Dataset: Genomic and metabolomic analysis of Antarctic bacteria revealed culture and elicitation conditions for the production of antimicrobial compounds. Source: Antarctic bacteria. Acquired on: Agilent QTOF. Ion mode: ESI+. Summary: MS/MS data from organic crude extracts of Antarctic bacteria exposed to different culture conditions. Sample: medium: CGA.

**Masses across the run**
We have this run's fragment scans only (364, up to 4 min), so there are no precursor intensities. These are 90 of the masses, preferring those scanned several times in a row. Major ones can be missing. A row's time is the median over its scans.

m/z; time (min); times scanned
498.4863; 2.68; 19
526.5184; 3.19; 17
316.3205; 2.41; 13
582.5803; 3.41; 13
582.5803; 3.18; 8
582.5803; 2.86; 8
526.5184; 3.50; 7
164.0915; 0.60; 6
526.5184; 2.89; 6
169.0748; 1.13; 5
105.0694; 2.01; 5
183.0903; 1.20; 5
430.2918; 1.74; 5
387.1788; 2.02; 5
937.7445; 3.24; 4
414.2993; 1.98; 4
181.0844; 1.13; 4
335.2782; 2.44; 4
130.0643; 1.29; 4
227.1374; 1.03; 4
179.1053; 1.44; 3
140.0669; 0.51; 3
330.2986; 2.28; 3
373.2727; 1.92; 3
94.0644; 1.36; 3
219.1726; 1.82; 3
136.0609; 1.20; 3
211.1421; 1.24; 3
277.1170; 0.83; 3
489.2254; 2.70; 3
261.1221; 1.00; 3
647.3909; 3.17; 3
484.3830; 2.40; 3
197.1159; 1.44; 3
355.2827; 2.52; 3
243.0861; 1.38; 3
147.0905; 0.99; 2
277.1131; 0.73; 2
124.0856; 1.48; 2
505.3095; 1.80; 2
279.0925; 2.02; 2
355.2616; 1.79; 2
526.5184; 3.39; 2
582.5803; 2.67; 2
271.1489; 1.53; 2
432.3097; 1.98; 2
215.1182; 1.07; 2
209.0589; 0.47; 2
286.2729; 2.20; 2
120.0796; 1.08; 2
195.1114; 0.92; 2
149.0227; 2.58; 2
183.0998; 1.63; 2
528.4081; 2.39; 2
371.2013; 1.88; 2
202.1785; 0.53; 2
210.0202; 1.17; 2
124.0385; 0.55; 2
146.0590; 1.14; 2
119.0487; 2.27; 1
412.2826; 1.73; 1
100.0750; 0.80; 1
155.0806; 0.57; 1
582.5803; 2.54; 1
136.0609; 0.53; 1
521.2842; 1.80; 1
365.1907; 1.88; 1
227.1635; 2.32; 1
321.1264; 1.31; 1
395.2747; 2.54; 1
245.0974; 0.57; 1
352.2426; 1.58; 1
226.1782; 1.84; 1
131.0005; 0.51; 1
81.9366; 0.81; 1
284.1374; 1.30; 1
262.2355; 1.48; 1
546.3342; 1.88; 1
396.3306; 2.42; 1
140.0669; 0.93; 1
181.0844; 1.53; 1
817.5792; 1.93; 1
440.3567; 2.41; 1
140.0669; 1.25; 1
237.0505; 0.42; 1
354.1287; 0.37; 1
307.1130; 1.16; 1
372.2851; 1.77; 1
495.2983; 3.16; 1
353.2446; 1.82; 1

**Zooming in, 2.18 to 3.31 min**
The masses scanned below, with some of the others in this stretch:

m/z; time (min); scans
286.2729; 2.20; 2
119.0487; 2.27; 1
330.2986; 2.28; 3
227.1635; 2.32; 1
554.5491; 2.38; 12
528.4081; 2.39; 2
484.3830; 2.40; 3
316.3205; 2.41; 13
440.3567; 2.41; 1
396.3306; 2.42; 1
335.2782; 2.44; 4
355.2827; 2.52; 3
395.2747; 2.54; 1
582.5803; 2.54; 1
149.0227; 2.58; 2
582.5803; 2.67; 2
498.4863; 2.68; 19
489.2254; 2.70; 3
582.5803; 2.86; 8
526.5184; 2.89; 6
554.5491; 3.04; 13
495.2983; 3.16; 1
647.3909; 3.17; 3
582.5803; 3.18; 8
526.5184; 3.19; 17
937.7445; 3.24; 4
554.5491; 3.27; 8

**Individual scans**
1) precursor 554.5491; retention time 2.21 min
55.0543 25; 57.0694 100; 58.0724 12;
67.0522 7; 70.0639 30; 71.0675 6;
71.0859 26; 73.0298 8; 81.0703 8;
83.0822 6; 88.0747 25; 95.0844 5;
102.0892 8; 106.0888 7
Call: Ion formula probably C35H72NO3+. Estimated probability 0.88.
Peak assignments:
- 95.0844 C7H11+
- 81.0703 C6H9+
- 73.0298 C3H5O2+
- 71.0859 C5H11+
- 57.0694 C4H9+
- 55.0543 C4H7+

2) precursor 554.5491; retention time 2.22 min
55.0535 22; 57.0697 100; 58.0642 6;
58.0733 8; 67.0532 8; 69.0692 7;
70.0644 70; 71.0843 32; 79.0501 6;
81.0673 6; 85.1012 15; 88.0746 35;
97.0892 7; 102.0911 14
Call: Ion formula probably C35H72NO3+. Estimated probability 0.88.
Peak assignments:
- 85.1012 C6H13+
- 71.0843 C5H11+
- 69.0692 C5H9+
- 67.0532 C5H7+
- 57.0697 C4H9+
- 55.0535 C4H7+

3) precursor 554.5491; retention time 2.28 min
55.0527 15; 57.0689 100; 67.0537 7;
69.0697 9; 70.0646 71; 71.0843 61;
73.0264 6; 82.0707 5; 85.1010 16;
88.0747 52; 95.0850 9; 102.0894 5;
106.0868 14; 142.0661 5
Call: Ion formula probably C35H72NO3+. Estimated probability 0.88.
Peak assignments:
- 95.0850 C7H11+
- 85.1010 C6H13+
- 71.0843 C5H11+
- 69.0697 C5H9+
- 67.0537 C5H7+
- 57.0689 C4H9+
- 55.0527 C4H7+

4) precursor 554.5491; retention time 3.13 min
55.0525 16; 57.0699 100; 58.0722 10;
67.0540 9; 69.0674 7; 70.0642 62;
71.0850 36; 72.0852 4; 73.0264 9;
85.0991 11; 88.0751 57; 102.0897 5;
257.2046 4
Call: Ion formula probably C35H72NO3+. Estimated probability 0.88.
Peak assignments:
- 71.0850 C5H11+
- 67.0540 C5H7+
- 57.0699 C4H9+
- 55.0525 C4H7+

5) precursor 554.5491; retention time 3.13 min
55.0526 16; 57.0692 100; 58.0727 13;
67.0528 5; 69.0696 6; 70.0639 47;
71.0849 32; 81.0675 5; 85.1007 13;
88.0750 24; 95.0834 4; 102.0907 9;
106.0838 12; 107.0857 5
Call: Ion formula probably C35H72NO3+. Estimated probability 0.88.
Peak assignments:
- 85.1007 C6H13+
- 71.0849 C5H11+
- 69.0696 C5H9+
- 67.0528 C5H7+
- 57.0692 C4H9+
- 55.0526 C4H7+

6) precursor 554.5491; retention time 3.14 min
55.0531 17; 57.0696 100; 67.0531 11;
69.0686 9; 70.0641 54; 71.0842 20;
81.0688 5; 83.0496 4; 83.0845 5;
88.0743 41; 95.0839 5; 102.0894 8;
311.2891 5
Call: Ion formula probably C35H72NO3+. Estimated probability 0.88.
Peak assignments:
- 95.0839 C7H11+
- 83.0845 C6H11+
- 83.0496 C5H7O+
- 81.0688 C6H9+
- 71.0842 C5H11+
- 69.0686 C5H9+
- 67.0531 C5H7+
- 57.0696 C4H9+
- 55.0531 C4H7+

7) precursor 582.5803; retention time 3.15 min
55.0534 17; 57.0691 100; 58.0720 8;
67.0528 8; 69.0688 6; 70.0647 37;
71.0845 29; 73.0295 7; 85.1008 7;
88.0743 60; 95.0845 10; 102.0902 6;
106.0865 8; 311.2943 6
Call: Ranked ion formulas (unconfirmed): C37H76NO3+, score 0.79. The first would be C37H75NO3 as [M+H]+. Assuming C37H76NO3+: fragments: 311.2943 C20H39O2+, 106.0865 C4H12NO2+, 102.0902 C5H12NO+, 95.0845 C7H11+, 88.0743 C4H10NO+, 85.1008 C6H13+, 73.0295 C3H5O2+, 71.0845 C5H11+, 70.0647 C4H8N+, 69.0688 C5H9+, 67.0528 C5H7+, 57.0691 C4H9+, 55.0534 C4H7+.

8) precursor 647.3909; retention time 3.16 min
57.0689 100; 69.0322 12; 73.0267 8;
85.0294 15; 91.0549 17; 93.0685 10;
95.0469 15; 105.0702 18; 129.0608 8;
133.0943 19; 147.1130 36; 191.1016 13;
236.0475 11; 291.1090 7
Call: Small ions: 105.0702 C8H9+, 85.0294 C4H5O2+, 73.0267 C3H5O2+, 57.0689 C4H9+.

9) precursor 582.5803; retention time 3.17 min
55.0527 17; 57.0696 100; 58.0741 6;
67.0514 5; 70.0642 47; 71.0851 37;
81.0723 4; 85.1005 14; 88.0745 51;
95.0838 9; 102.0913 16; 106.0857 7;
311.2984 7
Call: Ranked ion formulas (unconfirmed): C37H76NO3+, score 0.81. The first would be C37H75NO3 as [M+H]+. Assuming C37H76NO3+: assigned ions: 106.0857 C4H12NO2+, 102.0913 C5H12NO+, 95.0838 C7H11+, 88.0745 C4H10NO+, 85.1005 C6H13+, 71.0851 C5H11+, 70.0642 C4H8N+, 57.0696 C4H9+, 55.0527 C4H7+.

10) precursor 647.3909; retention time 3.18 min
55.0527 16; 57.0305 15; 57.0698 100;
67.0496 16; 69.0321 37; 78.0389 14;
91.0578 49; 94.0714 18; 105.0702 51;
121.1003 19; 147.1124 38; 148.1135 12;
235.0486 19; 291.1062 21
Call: Small ions: 105.0702 C8H9+, 57.0698 C4H9+, 55.0527 C4H7+.

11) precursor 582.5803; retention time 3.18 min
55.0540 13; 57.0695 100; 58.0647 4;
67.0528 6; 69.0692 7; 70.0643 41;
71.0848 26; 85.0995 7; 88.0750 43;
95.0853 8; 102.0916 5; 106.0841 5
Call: Ranked ion formulas (unconfirmed): C37H76NO3+, score 0.81. The first would be C37H75NO3 as [M+H]+. Assuming C37H76NO3+: peaks explained: 102.0916 C5H12NO+, 95.0853 C7H11+, 88.0750 C4H10NO+, 85.0995 C6H13+, 71.0848 C5H11+, 70.0643 C4H8N+, 69.0692 C5H9+, 67.0528 C5H7+, 58.0647 C3H8N+, 57.0695 C4H9+, 55.0540 C4H7+.

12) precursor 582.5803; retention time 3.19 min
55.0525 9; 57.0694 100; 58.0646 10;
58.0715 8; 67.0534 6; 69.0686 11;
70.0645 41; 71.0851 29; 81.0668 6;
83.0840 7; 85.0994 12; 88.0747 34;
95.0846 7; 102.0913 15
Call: Ranked ion formulas (unconfirmed): C37H76NO3+, score 0.77. The first would be C37H75NO3 as [M+H]+. Assuming C37H76NO3+: peaks explained: 102.0913 C5H12NO+, 95.0846 C7H11+, 88.0747 C4H10NO+, 85.0994 C6H13+, 83.0840 C6H11+, 71.0851 C5H11+, 70.0645 C4H8N+, 69.0686 C5H9+, 67.0534 C5H7+, 58.0646 C3H8N+, 57.0694 C4H9+, 55.0525 C4H7+.

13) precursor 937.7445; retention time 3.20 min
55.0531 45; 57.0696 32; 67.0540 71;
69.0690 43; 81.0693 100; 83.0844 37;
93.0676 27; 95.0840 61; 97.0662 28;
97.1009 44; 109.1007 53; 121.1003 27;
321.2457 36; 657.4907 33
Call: Small ions: 97.1009 C7H13+, 83.0844 C6H11+, 69.0690 C5H9+, 57.0696 C4H9+, 55.0531 C4H7+.

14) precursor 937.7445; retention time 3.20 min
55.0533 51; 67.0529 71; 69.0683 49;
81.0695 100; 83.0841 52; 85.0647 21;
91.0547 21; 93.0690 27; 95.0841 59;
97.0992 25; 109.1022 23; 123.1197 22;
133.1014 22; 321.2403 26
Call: Ion formula probably C57H102NaO8+. This ion alone may not settle the call. Estimated probability 0.57.
Peak assignments:
- 133.1014 C10H13+
- 109.1022 C8H13+
- 97.0992 C7H13+
- 93.0690 C7H9+
- 91.0547 C7H7+
- 85.0647 C5H9O+
- 83.0841 C6H11+
- 81.0695 C6H9+
- 69.0683 C5H9+
- 55.0533 C4H7+

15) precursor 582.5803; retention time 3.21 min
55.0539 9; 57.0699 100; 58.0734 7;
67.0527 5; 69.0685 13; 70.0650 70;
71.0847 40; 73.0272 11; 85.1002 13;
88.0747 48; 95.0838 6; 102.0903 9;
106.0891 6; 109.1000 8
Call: Ranked ion formulas (unconfirmed): C37H76NO3+, score 0.78. The first would be C37H75NO3 as [M+H]+. Assuming C37H76NO3+: fragment formulas: 109.1000 C8H13+, 102.0903 C5H12NO+, 95.0838 C7H11+, 88.0747 C4H10NO+, 85.1002 C6H13+, 73.0272 C3H5O2+, 71.0847 C5H11+, 70.0650 C4H8N+, 69.0685 C5H9+, 67.0527 C5H7+, 57.0699 C4H9+, 55.0539 C4H7+.

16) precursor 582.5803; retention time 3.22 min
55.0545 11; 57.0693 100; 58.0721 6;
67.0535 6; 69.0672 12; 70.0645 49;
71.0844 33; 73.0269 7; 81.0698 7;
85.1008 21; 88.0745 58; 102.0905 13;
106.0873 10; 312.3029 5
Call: Ranked ion formulas (unconfirmed): C37H76NO3+, score 0.79. The first would be C37H75NO3 as [M+H]+. Assuming C37H76NO3+: fragment formulas: 106.0873 C4H12NO2+, 102.0905 C5H12NO+, 88.0745 C4H10NO+, 85.1008 C6H13+, 81.0698 C6H9+, 73.0269 C3H5O2+, 71.0844 C5H11+, 70.0645 C4H8N+, 67.0535 C5H7+, 57.0693 C4H9+, 55.0545 C4H7+.

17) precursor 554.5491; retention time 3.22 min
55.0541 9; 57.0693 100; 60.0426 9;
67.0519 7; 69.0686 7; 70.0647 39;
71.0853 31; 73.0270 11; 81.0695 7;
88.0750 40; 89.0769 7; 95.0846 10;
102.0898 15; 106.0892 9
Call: Ion formula probably C35H72NO3+. Estimated probability 0.88.
Peak assignments:
- 95.0846 C7H11+
- 81.0695 C6H9+
- 73.0270 C3H5O2+
- 71.0853 C5H11+
- 69.0686 C5H9+
- 57.0693 C4H9+
- 55.0541 C4H7+

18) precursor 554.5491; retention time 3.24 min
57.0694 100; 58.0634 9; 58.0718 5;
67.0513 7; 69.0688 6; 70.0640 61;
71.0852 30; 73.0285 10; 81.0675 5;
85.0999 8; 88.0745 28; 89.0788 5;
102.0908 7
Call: Ion formula probably C35H72NO3+. Estimated probability 0.88.
Peak assignments:
- 85.0999 C6H13+
- 73.0285 C3H5O2+
- 71.0852 C5H11+
- 69.0688 C5H9+
- 57.0694 C4H9+

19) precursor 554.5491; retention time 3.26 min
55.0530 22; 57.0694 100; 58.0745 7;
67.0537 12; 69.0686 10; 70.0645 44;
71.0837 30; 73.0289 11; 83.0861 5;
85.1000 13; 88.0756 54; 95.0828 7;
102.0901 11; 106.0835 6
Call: Ion formula probably C35H72NO3+. Estimated probability 0.88.
Peak assignments:
- 85.1000 C6H13+
- 83.0861 C6H11+
- 73.0289 C3H5O2+
- 71.0837 C5H11+
- 69.0686 C5H9+
- 67.0537 C5H7+
- 57.0694 C4H9+
- 55.0530 C4H7+

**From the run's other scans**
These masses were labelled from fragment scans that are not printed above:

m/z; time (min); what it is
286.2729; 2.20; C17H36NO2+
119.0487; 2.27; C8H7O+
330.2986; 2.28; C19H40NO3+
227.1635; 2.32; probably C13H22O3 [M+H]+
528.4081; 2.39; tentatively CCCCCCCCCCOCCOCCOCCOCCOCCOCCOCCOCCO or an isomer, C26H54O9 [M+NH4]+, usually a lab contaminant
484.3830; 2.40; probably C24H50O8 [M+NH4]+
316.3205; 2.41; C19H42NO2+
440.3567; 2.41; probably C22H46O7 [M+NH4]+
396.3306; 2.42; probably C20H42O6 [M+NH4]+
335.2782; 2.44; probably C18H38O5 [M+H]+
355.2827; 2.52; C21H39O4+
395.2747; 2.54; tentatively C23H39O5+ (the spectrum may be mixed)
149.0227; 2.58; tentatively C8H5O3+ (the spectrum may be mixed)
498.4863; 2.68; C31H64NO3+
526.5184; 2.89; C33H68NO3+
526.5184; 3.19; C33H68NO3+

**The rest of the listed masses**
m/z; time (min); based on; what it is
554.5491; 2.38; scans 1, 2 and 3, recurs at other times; tentatively C35H72NO3+ (perhaps background, or a peak's tail)
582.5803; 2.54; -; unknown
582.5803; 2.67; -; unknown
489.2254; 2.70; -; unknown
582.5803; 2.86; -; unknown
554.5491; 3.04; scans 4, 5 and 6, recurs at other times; tentatively C35H72NO3+ (perhaps background, or a peak's tail)
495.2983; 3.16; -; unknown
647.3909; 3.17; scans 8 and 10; unknown
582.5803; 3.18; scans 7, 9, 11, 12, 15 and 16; unknown
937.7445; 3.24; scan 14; tentatively C57H102NaO8+
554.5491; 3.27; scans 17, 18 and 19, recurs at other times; tentatively C35H72NO3+ (perhaps background, or a peak's tail)